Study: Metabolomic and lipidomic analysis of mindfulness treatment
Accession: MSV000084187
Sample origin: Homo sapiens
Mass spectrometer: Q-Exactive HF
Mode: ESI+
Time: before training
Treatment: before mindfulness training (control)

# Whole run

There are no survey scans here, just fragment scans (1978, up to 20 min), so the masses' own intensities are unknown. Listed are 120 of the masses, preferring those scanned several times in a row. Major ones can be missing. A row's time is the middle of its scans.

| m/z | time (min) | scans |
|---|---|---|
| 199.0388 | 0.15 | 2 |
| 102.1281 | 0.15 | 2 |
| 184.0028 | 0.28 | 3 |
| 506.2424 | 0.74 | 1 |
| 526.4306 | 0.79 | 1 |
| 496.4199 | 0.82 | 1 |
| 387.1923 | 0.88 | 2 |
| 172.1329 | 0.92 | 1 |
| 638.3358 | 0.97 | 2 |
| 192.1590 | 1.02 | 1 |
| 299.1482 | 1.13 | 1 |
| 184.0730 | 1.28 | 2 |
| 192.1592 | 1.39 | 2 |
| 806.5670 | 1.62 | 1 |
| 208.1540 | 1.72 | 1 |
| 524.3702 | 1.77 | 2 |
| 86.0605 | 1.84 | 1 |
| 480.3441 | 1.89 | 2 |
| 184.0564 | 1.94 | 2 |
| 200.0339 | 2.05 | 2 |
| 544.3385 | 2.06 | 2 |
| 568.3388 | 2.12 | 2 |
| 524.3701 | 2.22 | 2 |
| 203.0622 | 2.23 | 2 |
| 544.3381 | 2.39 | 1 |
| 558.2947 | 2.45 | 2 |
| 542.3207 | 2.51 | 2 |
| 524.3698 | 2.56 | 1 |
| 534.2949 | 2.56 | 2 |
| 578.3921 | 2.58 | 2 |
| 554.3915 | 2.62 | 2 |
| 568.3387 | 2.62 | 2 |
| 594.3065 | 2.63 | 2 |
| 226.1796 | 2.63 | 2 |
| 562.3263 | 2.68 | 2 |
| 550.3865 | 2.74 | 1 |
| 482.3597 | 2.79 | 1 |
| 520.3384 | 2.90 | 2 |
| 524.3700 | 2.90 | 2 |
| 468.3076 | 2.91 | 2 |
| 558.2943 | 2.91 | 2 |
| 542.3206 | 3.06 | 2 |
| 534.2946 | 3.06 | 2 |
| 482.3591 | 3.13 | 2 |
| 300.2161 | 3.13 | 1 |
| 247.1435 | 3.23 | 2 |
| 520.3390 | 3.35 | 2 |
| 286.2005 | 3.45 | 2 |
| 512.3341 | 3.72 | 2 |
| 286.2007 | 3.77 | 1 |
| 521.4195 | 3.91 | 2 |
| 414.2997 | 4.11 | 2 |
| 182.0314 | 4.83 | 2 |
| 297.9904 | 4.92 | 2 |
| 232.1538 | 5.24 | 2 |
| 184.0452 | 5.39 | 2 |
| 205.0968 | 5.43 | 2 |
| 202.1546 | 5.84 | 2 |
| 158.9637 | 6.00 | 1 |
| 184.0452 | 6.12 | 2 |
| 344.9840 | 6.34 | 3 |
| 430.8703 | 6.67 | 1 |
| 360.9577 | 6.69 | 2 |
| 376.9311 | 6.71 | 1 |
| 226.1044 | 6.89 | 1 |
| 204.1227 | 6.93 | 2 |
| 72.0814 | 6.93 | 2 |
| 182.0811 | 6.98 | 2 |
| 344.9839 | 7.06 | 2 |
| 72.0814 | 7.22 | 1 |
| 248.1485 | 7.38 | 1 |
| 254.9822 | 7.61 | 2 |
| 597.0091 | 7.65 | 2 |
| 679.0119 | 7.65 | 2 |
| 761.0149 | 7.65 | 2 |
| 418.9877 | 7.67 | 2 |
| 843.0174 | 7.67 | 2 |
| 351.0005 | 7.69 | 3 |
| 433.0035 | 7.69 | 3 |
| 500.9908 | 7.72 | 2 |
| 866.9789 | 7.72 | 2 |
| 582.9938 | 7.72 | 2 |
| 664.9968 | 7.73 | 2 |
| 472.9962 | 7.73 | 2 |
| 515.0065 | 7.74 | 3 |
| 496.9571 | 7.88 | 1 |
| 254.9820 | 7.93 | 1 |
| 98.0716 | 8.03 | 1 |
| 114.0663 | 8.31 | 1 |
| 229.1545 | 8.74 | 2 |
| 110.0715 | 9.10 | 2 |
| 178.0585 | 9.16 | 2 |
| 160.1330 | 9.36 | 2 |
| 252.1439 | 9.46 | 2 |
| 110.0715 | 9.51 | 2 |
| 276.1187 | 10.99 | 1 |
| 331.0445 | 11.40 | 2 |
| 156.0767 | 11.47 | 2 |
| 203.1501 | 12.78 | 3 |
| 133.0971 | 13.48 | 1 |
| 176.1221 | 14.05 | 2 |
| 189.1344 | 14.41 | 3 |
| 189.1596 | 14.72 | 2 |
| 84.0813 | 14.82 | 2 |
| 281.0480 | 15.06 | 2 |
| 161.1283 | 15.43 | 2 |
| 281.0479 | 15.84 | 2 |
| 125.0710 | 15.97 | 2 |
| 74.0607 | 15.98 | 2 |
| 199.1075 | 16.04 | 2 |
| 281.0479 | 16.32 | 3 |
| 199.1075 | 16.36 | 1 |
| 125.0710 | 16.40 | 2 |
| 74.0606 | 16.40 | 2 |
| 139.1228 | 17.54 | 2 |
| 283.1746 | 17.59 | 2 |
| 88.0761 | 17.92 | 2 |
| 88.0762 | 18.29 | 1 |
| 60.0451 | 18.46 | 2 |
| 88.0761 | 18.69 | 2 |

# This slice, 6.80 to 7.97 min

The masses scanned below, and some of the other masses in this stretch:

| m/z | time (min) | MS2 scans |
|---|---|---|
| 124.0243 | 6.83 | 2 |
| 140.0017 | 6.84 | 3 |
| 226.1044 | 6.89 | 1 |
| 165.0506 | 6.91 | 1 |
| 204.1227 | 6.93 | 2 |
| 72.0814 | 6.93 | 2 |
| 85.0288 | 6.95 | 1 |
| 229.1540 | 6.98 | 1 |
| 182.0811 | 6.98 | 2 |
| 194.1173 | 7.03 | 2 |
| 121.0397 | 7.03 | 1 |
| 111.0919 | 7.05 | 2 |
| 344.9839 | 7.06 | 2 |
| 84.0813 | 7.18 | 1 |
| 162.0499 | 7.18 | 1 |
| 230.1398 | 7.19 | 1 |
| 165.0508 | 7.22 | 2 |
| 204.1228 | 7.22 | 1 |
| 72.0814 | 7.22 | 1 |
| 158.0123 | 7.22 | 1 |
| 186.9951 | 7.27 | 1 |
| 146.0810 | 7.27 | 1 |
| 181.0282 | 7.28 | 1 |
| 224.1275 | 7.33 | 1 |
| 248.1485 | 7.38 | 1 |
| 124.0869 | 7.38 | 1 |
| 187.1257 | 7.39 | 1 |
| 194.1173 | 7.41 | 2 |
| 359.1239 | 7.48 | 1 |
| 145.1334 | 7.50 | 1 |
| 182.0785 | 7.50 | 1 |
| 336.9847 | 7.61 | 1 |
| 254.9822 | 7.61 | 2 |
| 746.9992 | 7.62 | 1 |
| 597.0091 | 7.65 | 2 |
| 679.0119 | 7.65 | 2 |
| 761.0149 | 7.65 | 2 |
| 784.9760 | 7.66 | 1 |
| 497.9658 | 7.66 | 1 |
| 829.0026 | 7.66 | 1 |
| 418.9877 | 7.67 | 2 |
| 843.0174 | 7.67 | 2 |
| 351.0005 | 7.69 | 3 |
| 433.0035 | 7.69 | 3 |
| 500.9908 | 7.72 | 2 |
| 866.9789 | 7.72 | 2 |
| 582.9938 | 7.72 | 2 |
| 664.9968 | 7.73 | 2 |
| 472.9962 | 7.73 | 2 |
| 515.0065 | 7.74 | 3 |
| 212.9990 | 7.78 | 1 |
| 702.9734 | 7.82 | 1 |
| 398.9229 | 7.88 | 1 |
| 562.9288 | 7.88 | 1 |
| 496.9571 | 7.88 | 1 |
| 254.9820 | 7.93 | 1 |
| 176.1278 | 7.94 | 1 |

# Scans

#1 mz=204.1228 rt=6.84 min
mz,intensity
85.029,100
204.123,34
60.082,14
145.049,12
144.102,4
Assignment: The ion is C9H18NO4+. Likely class: Carboxylic acids and derivatives.
Peak assignments:
  60.082 = C3H10N+
  85.029 = C4H5O2+
  145.049 = C6H9O4+ (loss of C3H9N)
  204.123 = C9H18NO4+ precursor

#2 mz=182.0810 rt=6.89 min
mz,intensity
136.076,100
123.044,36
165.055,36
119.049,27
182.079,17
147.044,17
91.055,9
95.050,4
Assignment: Putatively Tyrosine (C9H11NO3, [M+H]+): NC(Cc1ccc(O)cc1)C(=O)O. Class: Carboxylic acids and derivatives.
Peak assignments:
  91.055 = C7H7+ (loss of C2H5NO3)
  95.050 = C6H7O+ (loss of C3H5NO2)
  119.049 = C8H7O+ (loss of CH5NO2)
  123.044 = C7H7O2+ (loss of C2H5NO)
  136.076 = C8H10NO+ (loss of CH2O2)
  147.044 = C9H7O2+ (loss of H2O + NH3)
  165.055 = C9H9O3+ (loss of NH3)

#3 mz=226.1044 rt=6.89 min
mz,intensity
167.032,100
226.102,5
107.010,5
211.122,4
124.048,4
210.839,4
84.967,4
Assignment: Ion formula probably C9H17NNaO4+.
Peak assignments:
  107.010 = C4H4NaO2+
  167.032 = C6H8NaO4+ (loss of C3H9N)

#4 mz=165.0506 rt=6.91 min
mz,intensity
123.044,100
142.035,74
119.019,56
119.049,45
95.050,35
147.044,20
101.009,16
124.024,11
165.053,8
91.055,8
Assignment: Probably not a sample metabolite as such: magnesium adduct ion, MgC6H9N2O2+.

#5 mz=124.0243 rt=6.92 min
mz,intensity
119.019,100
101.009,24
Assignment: Probably not a sample metabolite as such: magnesium adduct ion, MgC4H6NO2+. This scan alone may not settle the call.

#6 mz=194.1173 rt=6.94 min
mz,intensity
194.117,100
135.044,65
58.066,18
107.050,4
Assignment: [M]+ of C11H16NO2; best candidate, uncertain: (4-carboxyphenyl)methyl-trimethylazanium, C[N+](C)(C)Cc1ccc(C(=O)O)cc1.
Structure candidates for C11H16NO2 [M]+, most likely first:
  (4-carboxyphenyl)methyl-trimethylazanium, C[N+](C)(C)Cc1ccc(C(=O)O)cc1 (58%)
  (3-carboxyphenyl)methyl-trimethylazanium, C[N+](C)(C)Cc1cccc(C(=O)O)c1 (6%)
  other (36%)
Peak assignments:
  58.066 = C3H8N+
  107.050 = C7H7O+ (loss of C4H9NO)
  135.044 = C8H7O2+ (loss of C3H9N)
  194.117 = C11H16NO2+ precursor

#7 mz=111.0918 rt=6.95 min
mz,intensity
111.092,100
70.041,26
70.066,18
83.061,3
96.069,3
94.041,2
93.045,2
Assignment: Ion formula probably C6H11N2+.

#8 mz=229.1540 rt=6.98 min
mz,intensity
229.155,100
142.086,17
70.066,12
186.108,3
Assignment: Ion C11H21N2O3+, likely [M+H]+ of C11H20N2O3; structure open. Likely class: Carboxylic acids and derivatives.
Structure candidates for C11H20N2O3 [M+H]+, most likely first:
  CC(C)NC(=O)C1CCCN1C(=O)C(C)O (11%)
  other (89%)
Peak assignments:
  70.066 = C4H8N+
  142.086 = C7H12NO2+ (loss of C4H9NO)
  229.155 = C11H21N2O3+ precursor

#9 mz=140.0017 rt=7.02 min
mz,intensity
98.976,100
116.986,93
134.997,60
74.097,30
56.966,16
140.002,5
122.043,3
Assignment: Reads as inorganic or metal-containing ion.

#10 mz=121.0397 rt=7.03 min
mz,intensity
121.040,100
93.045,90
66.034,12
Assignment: The ion is C6H5N2O+.
Structure candidates for C6H4N2O [M+H]+, most likely first:
  2-formylpyrrole-1-carbonitrile, N#Cn1cccc1C=O (4%)
  pyrrolo[1,2-a]imidazol-5-one, O=C1C=Cc2nccn21 (4%)
  5-formyl-1H-pyrrole-2-carbonitrile, N#Cc1ccc(C=O)[nH]1 (4%)
  other (88%)
Peak assignments:
  66.034 = C4H4N+ (loss of C2HNO)
  93.045 = C5H5N2+ (loss of CO)
  121.040 = C6H5N2O+ precursor

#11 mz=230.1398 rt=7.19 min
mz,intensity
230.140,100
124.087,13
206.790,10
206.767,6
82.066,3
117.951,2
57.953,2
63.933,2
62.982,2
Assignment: Ion formula probably C12H16N5+. This scan alone may not settle the call.

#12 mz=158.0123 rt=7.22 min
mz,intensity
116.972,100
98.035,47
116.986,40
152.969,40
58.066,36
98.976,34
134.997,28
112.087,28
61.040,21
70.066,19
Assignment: Reads as inorganic or metal-containing ion.

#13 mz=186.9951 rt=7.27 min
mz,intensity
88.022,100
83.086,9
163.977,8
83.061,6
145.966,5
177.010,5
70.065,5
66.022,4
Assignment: Formula: undetermined. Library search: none.

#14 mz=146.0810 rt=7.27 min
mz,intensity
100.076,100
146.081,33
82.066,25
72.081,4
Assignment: Ion C6H12NO3+, likely [M+H]+ of C6H11NO3; structure open. Likely class: Carboxylic acids and derivatives.
Structure candidates for C6H11NO3 [M+H]+, most likely first:
  CN1CC(O)CC1C(=O)O (30%)
  O=C(O)C1CCC(O)CN1 (9%)
  other (61%)
Peak assignments:
  82.066 = C5H8N+ (loss of CH2O2 + H2O)
  100.076 = C5H10NO+ (loss of CH2O2)
  146.081 = C6H12NO3+ precursor

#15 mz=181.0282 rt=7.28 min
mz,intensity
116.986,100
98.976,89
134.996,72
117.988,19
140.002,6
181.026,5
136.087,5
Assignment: Reads as inorganic or metal-containing ion.

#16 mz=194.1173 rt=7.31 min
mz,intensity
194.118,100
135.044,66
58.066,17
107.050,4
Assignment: [M]+ of C11H16NO2; best candidate, uncertain: (4-carboxyphenyl)methyl-trimethylazanium, C[N+](C)(C)Cc1ccc(C(=O)O)cc1.
Structure candidates for C11H16NO2 [M]+, most likely first:
  (4-carboxyphenyl)methyl-trimethylazanium, C[N+](C)(C)Cc1ccc(C(=O)O)cc1 (58%)
  (3-carboxyphenyl)methyl-trimethylazanium, C[N+](C)(C)Cc1cccc(C(=O)O)c1 (6%)
  other (36%)
Peak assignments:
  58.066 = C3H8N+
  107.050 = C7H7O+ (loss of C4H9NO)
  135.044 = C8H7O2+ (loss of C3H9N)
  194.118 = C11H16NO2+ precursor

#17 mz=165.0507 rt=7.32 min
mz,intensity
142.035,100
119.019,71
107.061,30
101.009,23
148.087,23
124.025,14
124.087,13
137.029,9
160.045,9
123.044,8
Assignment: Probably not a sample metabolite as such: magnesium adduct ion, MgC6H9N2O2+.

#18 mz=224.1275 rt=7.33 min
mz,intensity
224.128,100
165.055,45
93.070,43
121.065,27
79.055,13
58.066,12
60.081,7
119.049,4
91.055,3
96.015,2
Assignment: The ion is C12H18NO3+.
Structure candidates for C12H18NO3 [M]+, most likely first:
  tyrosine betaine, C[N+](C)(C)C(Cc1ccc(O)cc1)C(=O)O (10%)
  C[N+](C)(C)CC(OC(=O)O)c1ccccc1 (in silico) (5%)
  other (85%)
Peak assignments:
  58.066 = C3H8N+
  60.081 = C3H10N+
  79.055 = C6H7+
  91.055 = C7H7+
  93.070 = C7H9+
  119.049 = C8H7O+
  121.065 = C8H9O+
  165.055 = C9H9O3+ (loss of C3H9N)
  224.128 = C12H18NO3+ precursor

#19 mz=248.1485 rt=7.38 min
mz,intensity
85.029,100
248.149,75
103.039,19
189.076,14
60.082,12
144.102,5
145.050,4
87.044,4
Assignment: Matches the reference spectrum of CAR 4:0;O: C11H21NO5, ion [M+H]+. Compound class: acylcarnitine.
Peak assignments:
  60.082 = C3H10N+
  85.029 = C4H5O2+
  103.039 = C4H7O3+
  144.102 = C7H14NO2+
  189.076 = C8H13O5+ (loss of C3H9N)
  248.149 = C11H22NO5+ precursor

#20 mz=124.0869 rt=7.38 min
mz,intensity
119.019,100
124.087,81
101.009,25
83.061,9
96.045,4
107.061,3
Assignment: Ion formula probably C6H10N3+. This spectrum alone may not be enough to confirm it. Much of the strong signal is not assigned to this ion.

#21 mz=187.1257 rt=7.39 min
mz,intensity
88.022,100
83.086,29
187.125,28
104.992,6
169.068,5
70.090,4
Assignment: Ion C9H19N2S+, likely [M+H]+ of C9H18N2S; structure open.
Structure candidates for C9H18N2S [M+H]+, most likely first:
  3-cyclohexyl-1,1-dimethylthiourea, CN(C)C(=S)NC1CCCCC1 (22%)
  3-butyl-2,3,6,7-tetrahydro-1,4-thiazepin-5-amine, CCCCC1CSCCC(N)=N1 (3%)
  other (75%)
Peak assignments:
  83.086 = C6H11+
  88.022 = C3H6NS+ (loss of C6H13N)
  187.125 = C9H19N2S+ precursor

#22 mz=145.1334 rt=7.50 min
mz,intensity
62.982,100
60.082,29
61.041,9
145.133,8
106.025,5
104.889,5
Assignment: Ion C7H17N2O+, likely [M+H]+ of C7H16N2O; structure open. Much of the strong signal is not assigned to this ion.

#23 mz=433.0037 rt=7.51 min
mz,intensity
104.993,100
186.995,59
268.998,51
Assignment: Probably not a sample metabolite as such: salt cluster ion, C10H15O10Na6+.

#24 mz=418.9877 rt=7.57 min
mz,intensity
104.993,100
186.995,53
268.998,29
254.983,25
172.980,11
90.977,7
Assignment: Candidate ion formulas, none certain: C12H12N4O7PS2+ 0.25. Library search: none.

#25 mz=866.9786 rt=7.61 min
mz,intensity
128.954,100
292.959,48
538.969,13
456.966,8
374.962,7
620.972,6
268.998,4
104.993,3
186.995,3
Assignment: Probably not a sample metabolite as such: salt cluster ion, C16H26N2O23Na11+.

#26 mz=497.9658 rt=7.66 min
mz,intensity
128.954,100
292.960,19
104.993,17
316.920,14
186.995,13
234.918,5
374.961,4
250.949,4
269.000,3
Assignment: Reads as inorganic or metal-containing ion.

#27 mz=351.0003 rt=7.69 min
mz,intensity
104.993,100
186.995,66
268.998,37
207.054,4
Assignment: Probably not a sample metabolite as such: salt cluster ion, C8H12O8Na5+.

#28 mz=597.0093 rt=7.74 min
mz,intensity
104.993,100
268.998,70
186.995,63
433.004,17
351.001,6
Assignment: Probably not a sample metabolite as such: salt cluster ion, C14H21O14Na8+.

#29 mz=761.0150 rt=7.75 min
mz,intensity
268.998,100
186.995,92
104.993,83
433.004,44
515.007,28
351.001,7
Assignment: Probably not a sample metabolite as such: salt cluster ion, C18H27O18Na10+.

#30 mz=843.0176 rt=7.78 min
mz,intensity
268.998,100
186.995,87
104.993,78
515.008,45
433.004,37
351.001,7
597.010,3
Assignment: Probably not a sample metabolite as such: salt cluster ion, C20H30O20Na11+.

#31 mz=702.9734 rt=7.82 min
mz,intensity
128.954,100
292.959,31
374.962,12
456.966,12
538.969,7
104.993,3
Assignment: Probably not a sample metabolite as such: salt cluster ion, C12H20N2O19Na9+.

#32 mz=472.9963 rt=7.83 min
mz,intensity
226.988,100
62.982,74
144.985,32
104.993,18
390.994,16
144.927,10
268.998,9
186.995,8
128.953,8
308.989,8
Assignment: Reads as inorganic or metal-containing ion.

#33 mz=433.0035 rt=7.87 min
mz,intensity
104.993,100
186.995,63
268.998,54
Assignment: Probably not a sample metabolite as such: salt cluster ion, C10H15O10Na6+.

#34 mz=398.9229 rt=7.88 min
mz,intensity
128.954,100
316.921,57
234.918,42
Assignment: Reads as inorganic or metal-containing ion.

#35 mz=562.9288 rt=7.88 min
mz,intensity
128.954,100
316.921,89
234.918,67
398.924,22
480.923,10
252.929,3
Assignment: Reads as inorganic or metal-containing ion.

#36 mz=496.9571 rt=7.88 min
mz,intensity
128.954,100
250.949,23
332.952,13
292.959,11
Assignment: Reads as inorganic or metal-containing ion.

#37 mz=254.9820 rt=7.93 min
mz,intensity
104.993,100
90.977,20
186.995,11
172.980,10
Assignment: Probably not a sample metabolite as such: salt cluster ion, C5H7O6Na4+.

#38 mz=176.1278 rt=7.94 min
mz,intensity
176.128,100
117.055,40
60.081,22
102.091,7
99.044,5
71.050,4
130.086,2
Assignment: The ion is C8H18NO3+.
Peak assignments:
  60.081 = C3H10N+
  71.050 = C4H7O+
  99.044 = C5H7O2+
  102.091 = C5H12NO+ (loss of C3H6O2)
  117.055 = C5H9O3+ (loss of C3H9N)
  130.086 = C6H12NO2+ (loss of C2H6O)
  176.128 = C8H18NO3+ precursor

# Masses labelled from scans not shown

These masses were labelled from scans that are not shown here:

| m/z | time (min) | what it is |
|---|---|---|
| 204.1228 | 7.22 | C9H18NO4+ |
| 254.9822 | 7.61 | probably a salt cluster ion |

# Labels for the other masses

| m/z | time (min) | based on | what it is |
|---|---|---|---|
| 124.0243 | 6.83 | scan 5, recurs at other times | probably a magnesium adduct ion (perhaps background, or a peak's tail) |
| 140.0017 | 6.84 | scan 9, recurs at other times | probably an inorganic or metal-containing ion (perhaps background, or a peak's tail) |
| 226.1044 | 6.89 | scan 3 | tentatively C9H17NNaO4+ |
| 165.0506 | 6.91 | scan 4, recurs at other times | probably a magnesium adduct ion (perhaps background, or a peak's tail) |
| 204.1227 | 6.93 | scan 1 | C9H18NO4+ |
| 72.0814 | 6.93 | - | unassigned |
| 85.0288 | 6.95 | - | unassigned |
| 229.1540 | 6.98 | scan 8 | probably C11H20N2O3 [M+H]+ |
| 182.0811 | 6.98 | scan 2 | putatively Tyrosine, C9H11NO3 [M+H]+ |
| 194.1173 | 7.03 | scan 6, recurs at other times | tentatively (4-carboxyphenyl)methyl-trimethylazanium, C11H16NO2 [M]+, usually a lab contaminant (perhaps background, or a peak's tail) |
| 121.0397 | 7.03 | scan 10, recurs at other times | C6H5N2O+ (perhaps background, or a peak's tail) |
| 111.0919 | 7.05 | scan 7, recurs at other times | tentatively C6H11N2+ (perhaps background, or a peak's tail) |
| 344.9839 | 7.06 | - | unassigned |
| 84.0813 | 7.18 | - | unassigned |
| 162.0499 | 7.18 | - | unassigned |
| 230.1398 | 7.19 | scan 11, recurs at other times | tentatively C12H16N5+ (perhaps background, or a peak's tail) |
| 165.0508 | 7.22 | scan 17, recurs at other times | probably a magnesium adduct ion (perhaps background, or a peak's tail) |
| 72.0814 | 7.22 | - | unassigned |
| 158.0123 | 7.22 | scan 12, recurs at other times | probably an inorganic or metal-containing ion (perhaps background, or a peak's tail) |
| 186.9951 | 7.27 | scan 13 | unassigned |
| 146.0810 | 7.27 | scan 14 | probably C6H11NO3 [M+H]+ |
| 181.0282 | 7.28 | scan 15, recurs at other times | probably an inorganic or metal-containing ion (perhaps background, or a peak's tail) |
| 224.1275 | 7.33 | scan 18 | C12H18NO3+ |
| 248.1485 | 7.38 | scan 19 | putatively CAR 4:0;O, C11H21NO5 [M+H]+ |
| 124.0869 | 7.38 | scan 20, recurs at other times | tentatively C6H10N3+ (the spectrum may be mixed) (perhaps background, or a peak's tail) |
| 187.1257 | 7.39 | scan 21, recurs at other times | probably C9H18N2S [M+H]+ (perhaps background, or a peak's tail) |
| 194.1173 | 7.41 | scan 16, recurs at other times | tentatively (4-carboxyphenyl)methyl-trimethylazanium, C11H16NO2 [M]+, usually a lab contaminant (perhaps background, or a peak's tail) |
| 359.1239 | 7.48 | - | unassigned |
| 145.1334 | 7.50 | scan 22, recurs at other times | probably C7H16N2O [M+H]+ (the spectrum may be mixed) (perhaps background, or a peak's tail) |
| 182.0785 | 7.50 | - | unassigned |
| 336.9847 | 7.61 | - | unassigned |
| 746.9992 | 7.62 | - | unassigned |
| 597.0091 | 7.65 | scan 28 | probably a salt cluster ion |
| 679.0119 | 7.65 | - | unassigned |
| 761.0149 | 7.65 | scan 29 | probably a salt cluster ion |
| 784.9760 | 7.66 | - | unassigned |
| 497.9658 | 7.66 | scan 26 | probably an inorganic or metal-containing ion |
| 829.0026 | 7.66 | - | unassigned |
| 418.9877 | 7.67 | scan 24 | unassigned |
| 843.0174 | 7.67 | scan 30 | probably a salt cluster ion |
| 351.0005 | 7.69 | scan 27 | probably a salt cluster ion |
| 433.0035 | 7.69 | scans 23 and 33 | probably a salt cluster ion |
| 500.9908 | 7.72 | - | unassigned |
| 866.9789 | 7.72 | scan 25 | probably a salt cluster ion |
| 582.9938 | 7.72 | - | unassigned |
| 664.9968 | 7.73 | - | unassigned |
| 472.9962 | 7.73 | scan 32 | probably an inorganic or metal-containing ion |
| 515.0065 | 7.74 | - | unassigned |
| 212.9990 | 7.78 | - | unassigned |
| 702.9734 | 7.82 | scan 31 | probably a salt cluster ion |
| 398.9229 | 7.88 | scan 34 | probably an inorganic or metal-containing ion |
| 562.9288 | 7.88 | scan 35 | probably an inorganic or metal-containing ion |
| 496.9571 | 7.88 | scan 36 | probably an inorganic or metal-containing ion |
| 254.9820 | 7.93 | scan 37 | probably a salt cluster ion |
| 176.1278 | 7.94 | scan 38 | C8H18NO3+ |